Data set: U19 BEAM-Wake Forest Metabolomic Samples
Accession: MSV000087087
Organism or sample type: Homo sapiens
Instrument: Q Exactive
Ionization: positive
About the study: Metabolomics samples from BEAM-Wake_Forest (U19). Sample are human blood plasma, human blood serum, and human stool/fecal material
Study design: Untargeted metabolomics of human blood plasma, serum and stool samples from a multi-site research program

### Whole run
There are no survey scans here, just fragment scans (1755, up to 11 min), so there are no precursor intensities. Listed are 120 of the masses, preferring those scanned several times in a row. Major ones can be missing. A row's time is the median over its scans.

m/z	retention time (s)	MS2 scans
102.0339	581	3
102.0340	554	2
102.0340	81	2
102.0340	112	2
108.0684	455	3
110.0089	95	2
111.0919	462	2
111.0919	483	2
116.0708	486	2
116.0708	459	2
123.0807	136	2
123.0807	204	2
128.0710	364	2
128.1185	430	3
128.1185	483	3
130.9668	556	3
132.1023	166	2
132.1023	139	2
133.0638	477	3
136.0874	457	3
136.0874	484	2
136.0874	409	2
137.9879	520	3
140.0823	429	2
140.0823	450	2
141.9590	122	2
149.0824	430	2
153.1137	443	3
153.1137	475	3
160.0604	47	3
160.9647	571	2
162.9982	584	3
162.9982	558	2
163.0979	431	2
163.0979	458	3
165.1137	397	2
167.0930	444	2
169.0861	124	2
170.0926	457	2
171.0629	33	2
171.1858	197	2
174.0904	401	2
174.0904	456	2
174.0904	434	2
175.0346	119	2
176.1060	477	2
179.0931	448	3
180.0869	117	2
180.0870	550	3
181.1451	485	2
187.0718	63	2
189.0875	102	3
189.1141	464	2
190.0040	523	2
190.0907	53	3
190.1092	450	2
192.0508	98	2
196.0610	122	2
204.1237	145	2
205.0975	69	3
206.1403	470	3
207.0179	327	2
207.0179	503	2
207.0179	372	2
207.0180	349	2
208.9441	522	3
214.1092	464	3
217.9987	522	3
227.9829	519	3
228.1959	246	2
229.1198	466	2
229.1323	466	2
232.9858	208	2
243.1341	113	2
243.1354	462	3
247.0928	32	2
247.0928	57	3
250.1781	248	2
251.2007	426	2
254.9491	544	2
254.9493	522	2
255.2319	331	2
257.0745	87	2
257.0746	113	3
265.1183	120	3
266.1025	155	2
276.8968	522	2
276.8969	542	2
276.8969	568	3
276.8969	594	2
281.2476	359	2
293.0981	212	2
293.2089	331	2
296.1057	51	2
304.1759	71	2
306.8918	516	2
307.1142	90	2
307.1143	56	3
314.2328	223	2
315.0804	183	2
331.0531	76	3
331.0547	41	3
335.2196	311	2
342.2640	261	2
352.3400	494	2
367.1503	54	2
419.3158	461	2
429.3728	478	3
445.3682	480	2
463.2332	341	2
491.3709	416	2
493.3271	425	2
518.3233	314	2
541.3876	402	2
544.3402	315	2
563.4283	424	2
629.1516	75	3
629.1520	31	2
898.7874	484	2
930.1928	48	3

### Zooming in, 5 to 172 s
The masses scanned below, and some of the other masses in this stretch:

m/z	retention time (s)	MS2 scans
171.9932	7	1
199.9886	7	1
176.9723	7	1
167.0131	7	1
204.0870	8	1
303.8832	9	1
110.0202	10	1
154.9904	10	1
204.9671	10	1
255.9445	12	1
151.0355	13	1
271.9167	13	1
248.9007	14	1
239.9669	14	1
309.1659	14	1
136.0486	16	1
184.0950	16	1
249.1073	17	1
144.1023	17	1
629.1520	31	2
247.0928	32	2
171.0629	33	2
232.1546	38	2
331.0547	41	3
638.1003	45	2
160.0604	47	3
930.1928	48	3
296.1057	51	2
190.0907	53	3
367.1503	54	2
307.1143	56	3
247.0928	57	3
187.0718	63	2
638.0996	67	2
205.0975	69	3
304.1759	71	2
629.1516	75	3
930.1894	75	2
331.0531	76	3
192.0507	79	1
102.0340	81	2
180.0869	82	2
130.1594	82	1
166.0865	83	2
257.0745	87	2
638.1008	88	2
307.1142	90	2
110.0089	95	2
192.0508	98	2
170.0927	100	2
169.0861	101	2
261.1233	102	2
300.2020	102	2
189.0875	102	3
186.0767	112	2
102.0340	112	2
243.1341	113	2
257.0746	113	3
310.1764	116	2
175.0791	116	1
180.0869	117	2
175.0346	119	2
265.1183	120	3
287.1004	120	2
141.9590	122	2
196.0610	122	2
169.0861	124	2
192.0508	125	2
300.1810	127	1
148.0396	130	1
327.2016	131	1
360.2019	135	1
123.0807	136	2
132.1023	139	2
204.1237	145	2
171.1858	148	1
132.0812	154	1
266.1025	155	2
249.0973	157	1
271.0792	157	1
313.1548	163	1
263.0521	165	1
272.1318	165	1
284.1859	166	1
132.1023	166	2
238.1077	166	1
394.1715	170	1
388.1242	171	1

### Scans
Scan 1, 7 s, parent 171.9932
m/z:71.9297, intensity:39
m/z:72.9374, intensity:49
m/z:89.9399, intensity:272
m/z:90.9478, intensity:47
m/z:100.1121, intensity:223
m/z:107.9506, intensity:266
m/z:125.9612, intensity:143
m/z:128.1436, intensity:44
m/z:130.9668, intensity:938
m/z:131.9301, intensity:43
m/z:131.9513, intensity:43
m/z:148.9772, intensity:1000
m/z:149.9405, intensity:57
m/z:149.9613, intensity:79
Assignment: Reads as inorganic or metal-containing ion.

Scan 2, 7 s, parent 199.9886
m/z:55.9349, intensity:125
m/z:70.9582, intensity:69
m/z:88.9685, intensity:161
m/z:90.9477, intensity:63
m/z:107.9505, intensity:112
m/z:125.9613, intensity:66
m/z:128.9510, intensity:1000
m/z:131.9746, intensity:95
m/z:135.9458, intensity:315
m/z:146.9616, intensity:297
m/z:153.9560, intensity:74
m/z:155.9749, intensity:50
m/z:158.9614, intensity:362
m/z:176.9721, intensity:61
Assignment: Reads as inorganic or metal-containing ion.

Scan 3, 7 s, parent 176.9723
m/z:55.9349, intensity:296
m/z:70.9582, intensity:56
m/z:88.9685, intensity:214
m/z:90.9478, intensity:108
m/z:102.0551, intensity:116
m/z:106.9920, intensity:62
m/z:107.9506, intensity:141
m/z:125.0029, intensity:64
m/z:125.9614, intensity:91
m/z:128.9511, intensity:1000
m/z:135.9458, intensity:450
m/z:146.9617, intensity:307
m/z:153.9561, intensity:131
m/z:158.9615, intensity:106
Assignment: Reads as inorganic or metal-containing ion.

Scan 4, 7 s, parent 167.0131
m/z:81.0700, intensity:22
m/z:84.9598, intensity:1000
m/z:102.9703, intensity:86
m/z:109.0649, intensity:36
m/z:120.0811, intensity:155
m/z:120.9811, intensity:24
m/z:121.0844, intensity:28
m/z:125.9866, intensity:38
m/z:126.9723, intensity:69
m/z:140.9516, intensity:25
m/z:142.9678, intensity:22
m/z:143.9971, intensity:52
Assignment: Likely calcium adduct ion: CaC5H7N2O2+.

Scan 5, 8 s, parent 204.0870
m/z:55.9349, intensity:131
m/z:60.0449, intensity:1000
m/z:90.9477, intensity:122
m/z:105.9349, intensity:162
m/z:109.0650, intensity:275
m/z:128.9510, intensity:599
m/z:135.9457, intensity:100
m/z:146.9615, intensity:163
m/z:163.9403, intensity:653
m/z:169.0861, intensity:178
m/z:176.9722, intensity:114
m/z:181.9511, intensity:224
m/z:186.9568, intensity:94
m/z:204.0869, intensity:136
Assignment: Composition C8H14NO5+; not identified further. This scan alone may not settle the call. Much of the strong signal is not assigned to this ion.

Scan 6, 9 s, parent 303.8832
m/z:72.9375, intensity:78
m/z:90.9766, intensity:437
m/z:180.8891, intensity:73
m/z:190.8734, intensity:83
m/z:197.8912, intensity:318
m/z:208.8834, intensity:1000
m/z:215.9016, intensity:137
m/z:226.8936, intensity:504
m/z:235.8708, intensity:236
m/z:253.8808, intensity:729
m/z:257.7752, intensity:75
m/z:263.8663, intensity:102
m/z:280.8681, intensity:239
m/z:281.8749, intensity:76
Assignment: Reads as inorganic or metal-containing ion.

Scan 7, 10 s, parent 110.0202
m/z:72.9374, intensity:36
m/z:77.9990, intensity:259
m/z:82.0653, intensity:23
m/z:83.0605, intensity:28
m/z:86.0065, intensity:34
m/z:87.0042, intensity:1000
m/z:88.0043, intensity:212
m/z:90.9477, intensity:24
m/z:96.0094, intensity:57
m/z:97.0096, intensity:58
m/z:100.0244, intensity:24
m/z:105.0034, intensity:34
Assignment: Reads as inorganic or metal-containing ion.

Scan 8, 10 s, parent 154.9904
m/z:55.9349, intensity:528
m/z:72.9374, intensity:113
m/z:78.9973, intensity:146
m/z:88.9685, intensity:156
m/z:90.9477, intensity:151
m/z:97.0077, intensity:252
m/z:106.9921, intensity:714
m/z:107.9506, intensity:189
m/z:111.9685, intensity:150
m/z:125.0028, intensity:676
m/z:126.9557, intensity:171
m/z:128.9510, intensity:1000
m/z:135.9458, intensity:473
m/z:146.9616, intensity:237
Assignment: Reads as inorganic or metal-containing ion.

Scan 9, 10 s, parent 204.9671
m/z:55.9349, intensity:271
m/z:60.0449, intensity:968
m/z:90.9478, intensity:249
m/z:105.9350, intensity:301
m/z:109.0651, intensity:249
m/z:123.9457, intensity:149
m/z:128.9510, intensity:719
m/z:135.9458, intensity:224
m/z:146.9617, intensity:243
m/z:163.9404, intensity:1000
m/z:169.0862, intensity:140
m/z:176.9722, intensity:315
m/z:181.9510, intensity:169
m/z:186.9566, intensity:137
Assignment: Reads as inorganic or metal-containing ion.

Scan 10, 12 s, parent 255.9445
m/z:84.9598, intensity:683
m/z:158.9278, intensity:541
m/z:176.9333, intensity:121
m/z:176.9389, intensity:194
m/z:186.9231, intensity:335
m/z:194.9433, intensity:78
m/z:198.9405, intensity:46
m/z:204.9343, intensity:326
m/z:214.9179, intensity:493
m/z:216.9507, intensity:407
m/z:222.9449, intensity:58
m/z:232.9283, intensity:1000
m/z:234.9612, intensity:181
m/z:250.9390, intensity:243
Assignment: Reads as inorganic or metal-containing ion.

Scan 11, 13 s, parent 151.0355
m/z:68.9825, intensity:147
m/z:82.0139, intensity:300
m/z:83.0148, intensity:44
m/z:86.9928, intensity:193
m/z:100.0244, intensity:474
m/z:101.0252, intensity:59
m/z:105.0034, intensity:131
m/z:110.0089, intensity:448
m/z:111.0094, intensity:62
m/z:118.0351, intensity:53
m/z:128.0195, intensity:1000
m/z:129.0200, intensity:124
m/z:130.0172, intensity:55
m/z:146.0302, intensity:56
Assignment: Likely magnesium adduct ion: MgC5H7N2O2+.

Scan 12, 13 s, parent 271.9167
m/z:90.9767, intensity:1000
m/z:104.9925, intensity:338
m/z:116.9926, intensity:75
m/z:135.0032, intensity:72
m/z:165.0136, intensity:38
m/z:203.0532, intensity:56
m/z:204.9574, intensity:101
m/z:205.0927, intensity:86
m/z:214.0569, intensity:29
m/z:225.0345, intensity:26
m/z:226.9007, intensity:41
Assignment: Reads as inorganic or metal-containing ion. This scan alone may not settle the call.

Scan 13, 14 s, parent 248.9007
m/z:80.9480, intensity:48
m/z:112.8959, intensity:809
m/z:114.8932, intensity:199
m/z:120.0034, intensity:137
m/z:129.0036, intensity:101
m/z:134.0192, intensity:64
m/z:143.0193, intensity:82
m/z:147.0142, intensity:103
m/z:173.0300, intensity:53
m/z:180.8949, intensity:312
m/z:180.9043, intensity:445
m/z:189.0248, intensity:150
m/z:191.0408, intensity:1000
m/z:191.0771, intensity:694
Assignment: Reads as inorganic or metal-containing ion. This scan alone may not settle the call.

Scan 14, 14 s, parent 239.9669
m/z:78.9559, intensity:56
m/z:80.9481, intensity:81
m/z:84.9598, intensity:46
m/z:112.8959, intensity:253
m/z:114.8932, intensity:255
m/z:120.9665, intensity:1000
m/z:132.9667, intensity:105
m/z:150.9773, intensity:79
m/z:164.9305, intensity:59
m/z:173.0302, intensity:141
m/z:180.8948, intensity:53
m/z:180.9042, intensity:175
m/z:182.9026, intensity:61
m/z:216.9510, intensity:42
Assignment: Reads as inorganic or metal-containing ion.

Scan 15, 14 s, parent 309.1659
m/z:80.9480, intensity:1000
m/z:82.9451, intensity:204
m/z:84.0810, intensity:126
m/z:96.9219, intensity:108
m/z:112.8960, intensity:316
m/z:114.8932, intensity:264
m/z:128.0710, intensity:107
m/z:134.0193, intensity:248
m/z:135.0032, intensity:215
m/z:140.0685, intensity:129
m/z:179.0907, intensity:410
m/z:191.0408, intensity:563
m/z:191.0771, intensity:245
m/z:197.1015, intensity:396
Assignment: Composition C12H25N2O7+; not identified further. This scan alone may not settle the call. Much of the strong signal is not assigned to this ion.

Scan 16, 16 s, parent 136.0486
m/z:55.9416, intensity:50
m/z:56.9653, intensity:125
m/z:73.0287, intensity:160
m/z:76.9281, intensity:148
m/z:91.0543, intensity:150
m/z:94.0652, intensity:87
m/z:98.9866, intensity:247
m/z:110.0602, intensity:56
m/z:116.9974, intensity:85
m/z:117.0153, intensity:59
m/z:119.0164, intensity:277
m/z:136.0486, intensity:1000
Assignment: Low-mass fragments fit 73.0287 C3H5O2+. Formula: undetermined. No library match.

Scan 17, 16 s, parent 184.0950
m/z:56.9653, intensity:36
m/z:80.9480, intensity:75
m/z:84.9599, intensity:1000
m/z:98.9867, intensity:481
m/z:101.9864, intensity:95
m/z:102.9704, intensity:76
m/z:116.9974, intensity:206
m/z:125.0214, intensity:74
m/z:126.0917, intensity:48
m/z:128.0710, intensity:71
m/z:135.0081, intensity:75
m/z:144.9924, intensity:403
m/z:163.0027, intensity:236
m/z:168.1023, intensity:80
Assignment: Composition C7H15NNaO3+; not identified further. This scan alone may not settle the call. Much of the strong signal is not assigned to this ion.

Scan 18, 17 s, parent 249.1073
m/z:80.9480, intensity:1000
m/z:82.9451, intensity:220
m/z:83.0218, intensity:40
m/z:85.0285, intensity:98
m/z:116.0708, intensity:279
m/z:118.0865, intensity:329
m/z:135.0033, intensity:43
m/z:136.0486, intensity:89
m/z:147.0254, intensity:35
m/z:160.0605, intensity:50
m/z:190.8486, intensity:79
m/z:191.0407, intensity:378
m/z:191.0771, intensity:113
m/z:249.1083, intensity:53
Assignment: Ion formula probably C8H14N6NaO2+. Much of the strong signal is not assigned to this ion.

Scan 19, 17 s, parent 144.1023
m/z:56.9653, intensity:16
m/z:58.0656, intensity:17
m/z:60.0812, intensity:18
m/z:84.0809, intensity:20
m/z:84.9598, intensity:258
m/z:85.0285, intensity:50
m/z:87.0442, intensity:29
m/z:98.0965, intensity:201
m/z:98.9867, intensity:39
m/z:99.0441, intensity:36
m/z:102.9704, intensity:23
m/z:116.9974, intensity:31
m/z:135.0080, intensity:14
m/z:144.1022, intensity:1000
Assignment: Composition C7H14NO2+; not identified further.

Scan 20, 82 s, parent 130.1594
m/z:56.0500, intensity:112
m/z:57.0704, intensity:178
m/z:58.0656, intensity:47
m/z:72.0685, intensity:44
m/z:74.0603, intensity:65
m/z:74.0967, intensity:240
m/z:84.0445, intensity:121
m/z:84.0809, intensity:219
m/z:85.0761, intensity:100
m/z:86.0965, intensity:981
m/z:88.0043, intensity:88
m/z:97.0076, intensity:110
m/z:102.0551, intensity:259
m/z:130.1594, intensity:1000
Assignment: Composition C8H20N+; not identified further. Class: Organonitrogen compounds.
Peak assignments: 130.1594 C8H20N+ precursor | 86.0965 C5H12N+ | 74.0967 C4H12N+ | 58.0656 C3H8N+ | 57.0704 C4H9+

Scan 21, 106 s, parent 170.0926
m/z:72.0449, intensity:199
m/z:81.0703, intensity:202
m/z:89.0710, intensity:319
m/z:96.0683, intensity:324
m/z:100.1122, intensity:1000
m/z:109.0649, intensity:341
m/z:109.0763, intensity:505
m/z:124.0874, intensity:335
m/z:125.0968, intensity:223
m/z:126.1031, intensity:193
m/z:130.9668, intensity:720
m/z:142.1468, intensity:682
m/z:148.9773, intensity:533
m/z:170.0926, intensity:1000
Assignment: Likely formula C7H11N3O2 ([M+H]+, ion C7H12N3O2+).

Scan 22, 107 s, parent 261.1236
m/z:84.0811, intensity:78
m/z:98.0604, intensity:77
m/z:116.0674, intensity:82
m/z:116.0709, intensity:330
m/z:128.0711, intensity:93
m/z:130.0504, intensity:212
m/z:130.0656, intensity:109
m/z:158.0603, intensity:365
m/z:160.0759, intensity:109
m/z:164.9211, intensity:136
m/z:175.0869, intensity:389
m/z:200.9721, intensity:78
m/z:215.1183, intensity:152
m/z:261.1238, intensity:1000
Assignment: Composition C14H17N2O3+; not identified further.
Peak assignments: 261.1238 C14H17N2O3+ precursor | 215.1183 C13H15N2O+ | 175.0869 C10H11N2O+ | 160.0759 C10H10NO+ | 158.0603 C10H8NO+ | 130.0656 C9H8N+ | 130.0504 C5H8NO3+ | 128.0711 C6H10NO2+ | 116.0709 C5H10NO2+ | 98.0604 C5H8NO+ | 84.0811 C5H10N+

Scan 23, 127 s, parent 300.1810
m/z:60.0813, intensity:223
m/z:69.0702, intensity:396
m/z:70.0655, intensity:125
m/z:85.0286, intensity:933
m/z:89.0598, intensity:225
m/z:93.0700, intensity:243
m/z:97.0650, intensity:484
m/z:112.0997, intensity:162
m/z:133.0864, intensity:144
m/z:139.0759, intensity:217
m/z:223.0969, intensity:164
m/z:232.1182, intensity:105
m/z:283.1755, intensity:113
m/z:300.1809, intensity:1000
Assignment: Level 3: CAR 8:2;O | C15H25NO5 | [M+H]+.
Peak assignments: 300.1809 C15H26NO5+ precursor | 232.1182 C10H18NO5+ | 223.0969 C12H15O4+ | 139.0759 C8H11O2+ | 133.0864 C6H13O3+ | 97.0650 C6H9O+ | 93.0700 C7H9+ | 89.0598 C4H9O2+ | 85.0286 C4H5O2+ | 70.0655 C4H8N+ | 69.0702 C5H9+ | 60.0813 C3H10N+

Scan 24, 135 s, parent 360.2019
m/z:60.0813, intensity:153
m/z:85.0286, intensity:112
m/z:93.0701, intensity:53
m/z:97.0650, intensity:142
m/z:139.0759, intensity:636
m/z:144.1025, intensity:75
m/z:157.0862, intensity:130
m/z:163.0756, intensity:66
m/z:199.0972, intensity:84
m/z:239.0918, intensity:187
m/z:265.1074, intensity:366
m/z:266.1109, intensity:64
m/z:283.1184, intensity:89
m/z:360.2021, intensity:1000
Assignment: Likely formula C17H29NO7 ([M+H]+, ion C17H30NO7+). Class: Fatty Acyls.
Peak assignments: 360.2021 C17H30NO7+ precursor | 283.1184 C14H19O6+ | 265.1074 C14H17O5+ | 199.0972 C10H15O4+ | 163.0756 C10H11O2+ | 157.0862 C8H13O3+ | 144.1025 C7H14NO2+ | 139.0759 C8H11O2+ | 97.0650 C6H9O+ | 93.0701 C7H9+ | 85.0286 C4H5O2+ | 60.0813 C3H10N+

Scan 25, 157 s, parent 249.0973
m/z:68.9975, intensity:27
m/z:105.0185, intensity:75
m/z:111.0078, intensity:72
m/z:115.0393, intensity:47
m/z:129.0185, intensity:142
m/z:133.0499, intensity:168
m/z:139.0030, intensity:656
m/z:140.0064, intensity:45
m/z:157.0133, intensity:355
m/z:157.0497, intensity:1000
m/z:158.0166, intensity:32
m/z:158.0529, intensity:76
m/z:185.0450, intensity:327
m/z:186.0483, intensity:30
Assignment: Likely formula C10H16O7 ([M+H]+, ion C10H17O7+). Class: Carboxylic acids and derivatives.
Peak assignments: 185.0450 C8H9O5+ | 157.0497 C7H9O4+ | 133.0499 C5H9O4+ | 129.0185 C5H5O4+ | 115.0393 C5H7O3+ | 111.0078 C5H3O3+ | 105.0185 C3H5O4+

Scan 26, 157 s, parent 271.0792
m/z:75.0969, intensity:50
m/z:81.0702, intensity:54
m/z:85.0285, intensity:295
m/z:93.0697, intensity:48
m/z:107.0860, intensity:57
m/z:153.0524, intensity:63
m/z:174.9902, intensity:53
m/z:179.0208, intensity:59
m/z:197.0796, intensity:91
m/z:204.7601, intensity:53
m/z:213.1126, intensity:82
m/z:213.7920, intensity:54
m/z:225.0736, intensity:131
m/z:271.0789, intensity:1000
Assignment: Comes out with scan 25, and the two masses fit one molecule, C10H16O7, as [M+H]+ there and [M+Na]+ here. That would make the ion C10H16NaO7+.
Peak assignments: 271.0789 C10H16NaO7+ precursor | 225.0736 C9H14NaO5+ | 197.0796 C8H14NaO4+ | 153.0524 C6H10NaO3+ | 107.0860 C8H11+ | 93.0697 C7H9+ | 85.0285 C4H5O2+ | 81.0702 C6H9+

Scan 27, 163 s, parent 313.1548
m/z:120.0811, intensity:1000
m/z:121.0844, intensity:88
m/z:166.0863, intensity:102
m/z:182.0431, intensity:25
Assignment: [M+H]+ of C18H20N2O3: Phe-Phe, NC(Cc1ccccc1)C(=O)NC(Cc1ccccc1)C(=O)O, or an isomer much like it. Class: Carboxylic acids and derivatives.
Peak assignments: 166.0863 C9H12NO2+ | 120.0811 C8H10N+

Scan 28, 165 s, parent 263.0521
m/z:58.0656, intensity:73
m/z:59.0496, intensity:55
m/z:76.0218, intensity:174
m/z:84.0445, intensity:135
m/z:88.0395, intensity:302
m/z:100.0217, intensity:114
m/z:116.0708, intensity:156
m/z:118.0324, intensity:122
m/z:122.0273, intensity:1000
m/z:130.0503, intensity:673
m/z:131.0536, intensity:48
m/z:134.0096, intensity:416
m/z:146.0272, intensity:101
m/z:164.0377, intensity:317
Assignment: Likely N-Acetyl-S-(N-allylthiocarbamoyl)-cysteine, C=CCNC(=S)SCC(NC(C)=O)C(=O)O (C9H14N2O3S2, [M+H]+). Class: Carboxylic acids and derivatives.
Possible structures for C9H14N2O3S2 [M+H]+ (probability): N-Acetyl-S-(N-allylthiocarbamoyl)-cysteine, C=CCNC(=S)SCC(NC(C)=O)C(=O)O (0.72) | other (0.28)
Peak assignments: 164.0377 C5H10NO3S+ from *SCC(NC(C)=O)C(=O)O | 146.0272 C5H8NO2S+ | 134.0096 C4H8NS2+ from *SC(=S)NCC=C | 130.0503 C5H8NO3+ from *CC(NC(C)=O)C(=O)O | 122.0273 C3H8NO2S+ | 118.0324 C4H8NOS+ | 116.0708 C5H10NO2+ | 100.0217 C4H6NS+ from *C(=S)NCC=C | 88.0395 C3H6NO2+ | 84.0445 C4H6NO+ | 76.0218 C2H6NS+ | 59.0496 C3H7O+ | 58.0656 C3H8N+

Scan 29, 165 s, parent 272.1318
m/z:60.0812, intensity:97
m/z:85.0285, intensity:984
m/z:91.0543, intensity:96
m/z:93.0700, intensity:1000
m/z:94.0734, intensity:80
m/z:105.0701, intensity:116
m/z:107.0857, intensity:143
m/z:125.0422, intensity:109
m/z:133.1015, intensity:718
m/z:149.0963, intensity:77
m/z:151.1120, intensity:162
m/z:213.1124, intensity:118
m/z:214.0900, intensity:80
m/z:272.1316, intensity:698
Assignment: Composition C13H22NO3S+; not identified further. Class: Carboxylic acids and derivatives.
Peak assignments: 272.1316 C13H22NO3S+ precursor | 214.0900 C10H16NO2S+ | 151.1120 C10H15O+ | 149.0963 C10H13O+ | 133.1015 C10H13+ | 125.0422 C7H9S+ | 107.0857 C8H11+ | 105.0701 C8H9+ | 93.0700 C7H9+ | 91.0543 C7H7+ | 85.0285 C4H5O2+ | 60.0812 C3H10N+

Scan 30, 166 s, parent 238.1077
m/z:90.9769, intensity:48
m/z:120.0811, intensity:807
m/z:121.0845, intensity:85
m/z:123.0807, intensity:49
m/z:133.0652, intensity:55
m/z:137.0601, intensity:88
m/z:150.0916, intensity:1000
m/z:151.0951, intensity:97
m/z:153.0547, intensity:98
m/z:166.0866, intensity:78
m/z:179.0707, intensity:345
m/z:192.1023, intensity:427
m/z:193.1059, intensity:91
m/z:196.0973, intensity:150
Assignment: Level 3: C12H15NO4 | [M+H]+ | N-Acetyl-O-methyltyrosine or isomer | COc1ccc(CC(NC(C)=O)C(=O)O)cc1. Class: Organic acids and derivatives > Carboxylic acids and derivatives.
Peak assignments: 196.0973 C10H14NO3+ | 192.1023 C11H14NO2+ | 179.0707 C10H11O3+ | 150.0916 C9H12NO+ | 137.0601 C8H9O2+ | 133.0652 C9H9O+

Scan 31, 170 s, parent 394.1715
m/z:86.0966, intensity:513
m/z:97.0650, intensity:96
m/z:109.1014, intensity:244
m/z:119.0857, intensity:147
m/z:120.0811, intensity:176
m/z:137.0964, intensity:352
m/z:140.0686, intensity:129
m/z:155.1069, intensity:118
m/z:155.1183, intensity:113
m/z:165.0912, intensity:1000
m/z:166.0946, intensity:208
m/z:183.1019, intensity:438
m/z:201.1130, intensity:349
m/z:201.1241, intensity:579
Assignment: Ion formula probably C16H28NO10+.
Peak assignments: 201.1130 C10H17O4+ | 183.1019 C10H15O3+ | 165.0912 C10H13O2+ | 155.1069 C9H15O2+ | 137.0964 C9H13O+ | 119.0857 C9H11+ | 109.1014 C8H13+ | 97.0650 C6H9O+

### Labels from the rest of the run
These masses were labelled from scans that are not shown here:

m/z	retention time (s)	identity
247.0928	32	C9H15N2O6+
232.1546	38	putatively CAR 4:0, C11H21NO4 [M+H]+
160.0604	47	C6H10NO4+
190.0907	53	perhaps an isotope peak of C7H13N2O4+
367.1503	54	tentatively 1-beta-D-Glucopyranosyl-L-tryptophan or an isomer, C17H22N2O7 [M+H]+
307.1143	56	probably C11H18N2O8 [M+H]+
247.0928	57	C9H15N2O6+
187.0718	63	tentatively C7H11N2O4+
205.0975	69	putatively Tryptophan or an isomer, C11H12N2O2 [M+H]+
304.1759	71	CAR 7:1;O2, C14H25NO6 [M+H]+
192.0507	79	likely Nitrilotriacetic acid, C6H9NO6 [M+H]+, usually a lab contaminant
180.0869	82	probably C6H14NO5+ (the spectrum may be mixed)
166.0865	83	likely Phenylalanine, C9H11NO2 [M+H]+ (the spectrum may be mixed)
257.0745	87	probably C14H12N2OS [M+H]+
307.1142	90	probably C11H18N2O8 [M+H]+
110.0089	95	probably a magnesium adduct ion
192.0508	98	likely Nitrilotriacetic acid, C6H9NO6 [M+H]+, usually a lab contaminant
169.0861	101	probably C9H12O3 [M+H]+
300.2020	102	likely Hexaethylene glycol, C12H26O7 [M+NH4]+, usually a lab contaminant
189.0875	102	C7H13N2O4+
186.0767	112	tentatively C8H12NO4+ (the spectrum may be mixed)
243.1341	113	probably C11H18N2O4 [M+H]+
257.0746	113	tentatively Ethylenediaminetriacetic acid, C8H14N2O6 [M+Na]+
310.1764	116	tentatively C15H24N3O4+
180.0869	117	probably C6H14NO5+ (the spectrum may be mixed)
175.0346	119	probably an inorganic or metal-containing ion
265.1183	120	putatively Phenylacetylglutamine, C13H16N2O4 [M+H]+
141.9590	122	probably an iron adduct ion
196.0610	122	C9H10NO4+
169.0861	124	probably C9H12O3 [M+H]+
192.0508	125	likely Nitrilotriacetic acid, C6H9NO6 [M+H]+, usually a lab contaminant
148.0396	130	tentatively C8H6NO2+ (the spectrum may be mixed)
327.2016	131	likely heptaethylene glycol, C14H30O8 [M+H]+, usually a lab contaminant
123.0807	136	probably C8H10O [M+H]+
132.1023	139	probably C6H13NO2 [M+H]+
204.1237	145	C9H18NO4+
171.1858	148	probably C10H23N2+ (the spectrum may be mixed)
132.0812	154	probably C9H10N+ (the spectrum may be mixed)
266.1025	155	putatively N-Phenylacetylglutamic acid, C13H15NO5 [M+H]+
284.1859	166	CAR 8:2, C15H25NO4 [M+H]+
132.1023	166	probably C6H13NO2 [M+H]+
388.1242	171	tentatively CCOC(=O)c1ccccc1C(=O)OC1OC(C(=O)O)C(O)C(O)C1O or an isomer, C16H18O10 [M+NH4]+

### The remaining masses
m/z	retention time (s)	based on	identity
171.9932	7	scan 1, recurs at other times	probably an inorganic or metal-containing ion (perhaps background, or a peak's tail)
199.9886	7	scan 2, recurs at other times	probably an inorganic or metal-containing ion (perhaps background, or a peak's tail)
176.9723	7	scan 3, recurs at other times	probably an inorganic or metal-containing ion (perhaps background, or a peak's tail)
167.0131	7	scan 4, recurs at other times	probably a calcium adduct ion (perhaps background, or a peak's tail)
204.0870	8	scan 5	probably C8H14NO5+ (the spectrum may be mixed)
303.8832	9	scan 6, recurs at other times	probably an inorganic or metal-containing ion (perhaps background, or a peak's tail)
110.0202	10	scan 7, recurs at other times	probably an inorganic or metal-containing ion (perhaps background, or a peak's tail)
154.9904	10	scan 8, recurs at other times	probably an inorganic or metal-containing ion (perhaps background, or a peak's tail)
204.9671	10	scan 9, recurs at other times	probably an inorganic or metal-containing ion (perhaps background, or a peak's tail)
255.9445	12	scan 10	probably an inorganic or metal-containing ion
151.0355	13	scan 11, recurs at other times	probably a magnesium adduct ion (perhaps background, or a peak's tail)
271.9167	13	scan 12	probably an inorganic or metal-containing ion
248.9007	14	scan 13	probably an inorganic or metal-containing ion
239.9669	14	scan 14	probably an inorganic or metal-containing ion
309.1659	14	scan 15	probably C12H25N2O7+ (the spectrum may be mixed)
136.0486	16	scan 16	not assigned
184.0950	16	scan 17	probably C7H15NNaO3+ (the spectrum may be mixed)
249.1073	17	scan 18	tentatively C8H14N6NaO2+ (the spectrum may be mixed)
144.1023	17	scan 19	probably C7H14NO2+
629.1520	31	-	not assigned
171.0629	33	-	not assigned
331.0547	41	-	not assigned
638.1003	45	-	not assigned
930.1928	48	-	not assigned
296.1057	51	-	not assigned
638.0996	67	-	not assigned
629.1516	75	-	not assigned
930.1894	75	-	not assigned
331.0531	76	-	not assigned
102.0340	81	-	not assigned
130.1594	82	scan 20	C8H20N+
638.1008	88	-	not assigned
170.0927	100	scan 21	probably C7H11N3O2 [M+H]+
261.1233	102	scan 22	C14H17N2O3+
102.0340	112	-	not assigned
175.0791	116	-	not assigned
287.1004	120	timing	probably [M+Na]+ of the molecule that gives 265.1183 (putatively Phenylacetylglutamine)
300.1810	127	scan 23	CAR 8:2;O, C15H25NO5 [M+H]+
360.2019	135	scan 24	probably C17H29NO7 [M+H]+
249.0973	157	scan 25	probably C10H16O7 [M+H]+
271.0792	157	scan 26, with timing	probably [M+Na]+ of the molecule that gives 249.0973 (C10H16O7)
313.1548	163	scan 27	Phe-Phe or an isomer, C18H20N2O3 [M+H]+
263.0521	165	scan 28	likely N-Acetyl-S-(N-allylthiocarbamoyl)-cysteine, C9H14N2O3S2 [M+H]+
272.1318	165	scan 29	C13H22NO3S+
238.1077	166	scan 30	tentatively N-Acetyl-O-methyltyrosine or an isomer, C12H15NO4 [M+H]+
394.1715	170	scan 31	tentatively C16H28NO10+

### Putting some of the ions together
- At 120 s, 2 masses probably come from one molecule, putatively Phenylacetylglutamine (C13H16N2O4): 265.1183 [M+H]+ and 287.1004 [M+Na]+.
- At 157 s, 2 masses probably come from one molecule, C10H16O7: 249.0973 [M+H]+ and 271.0792 [M+Na]+.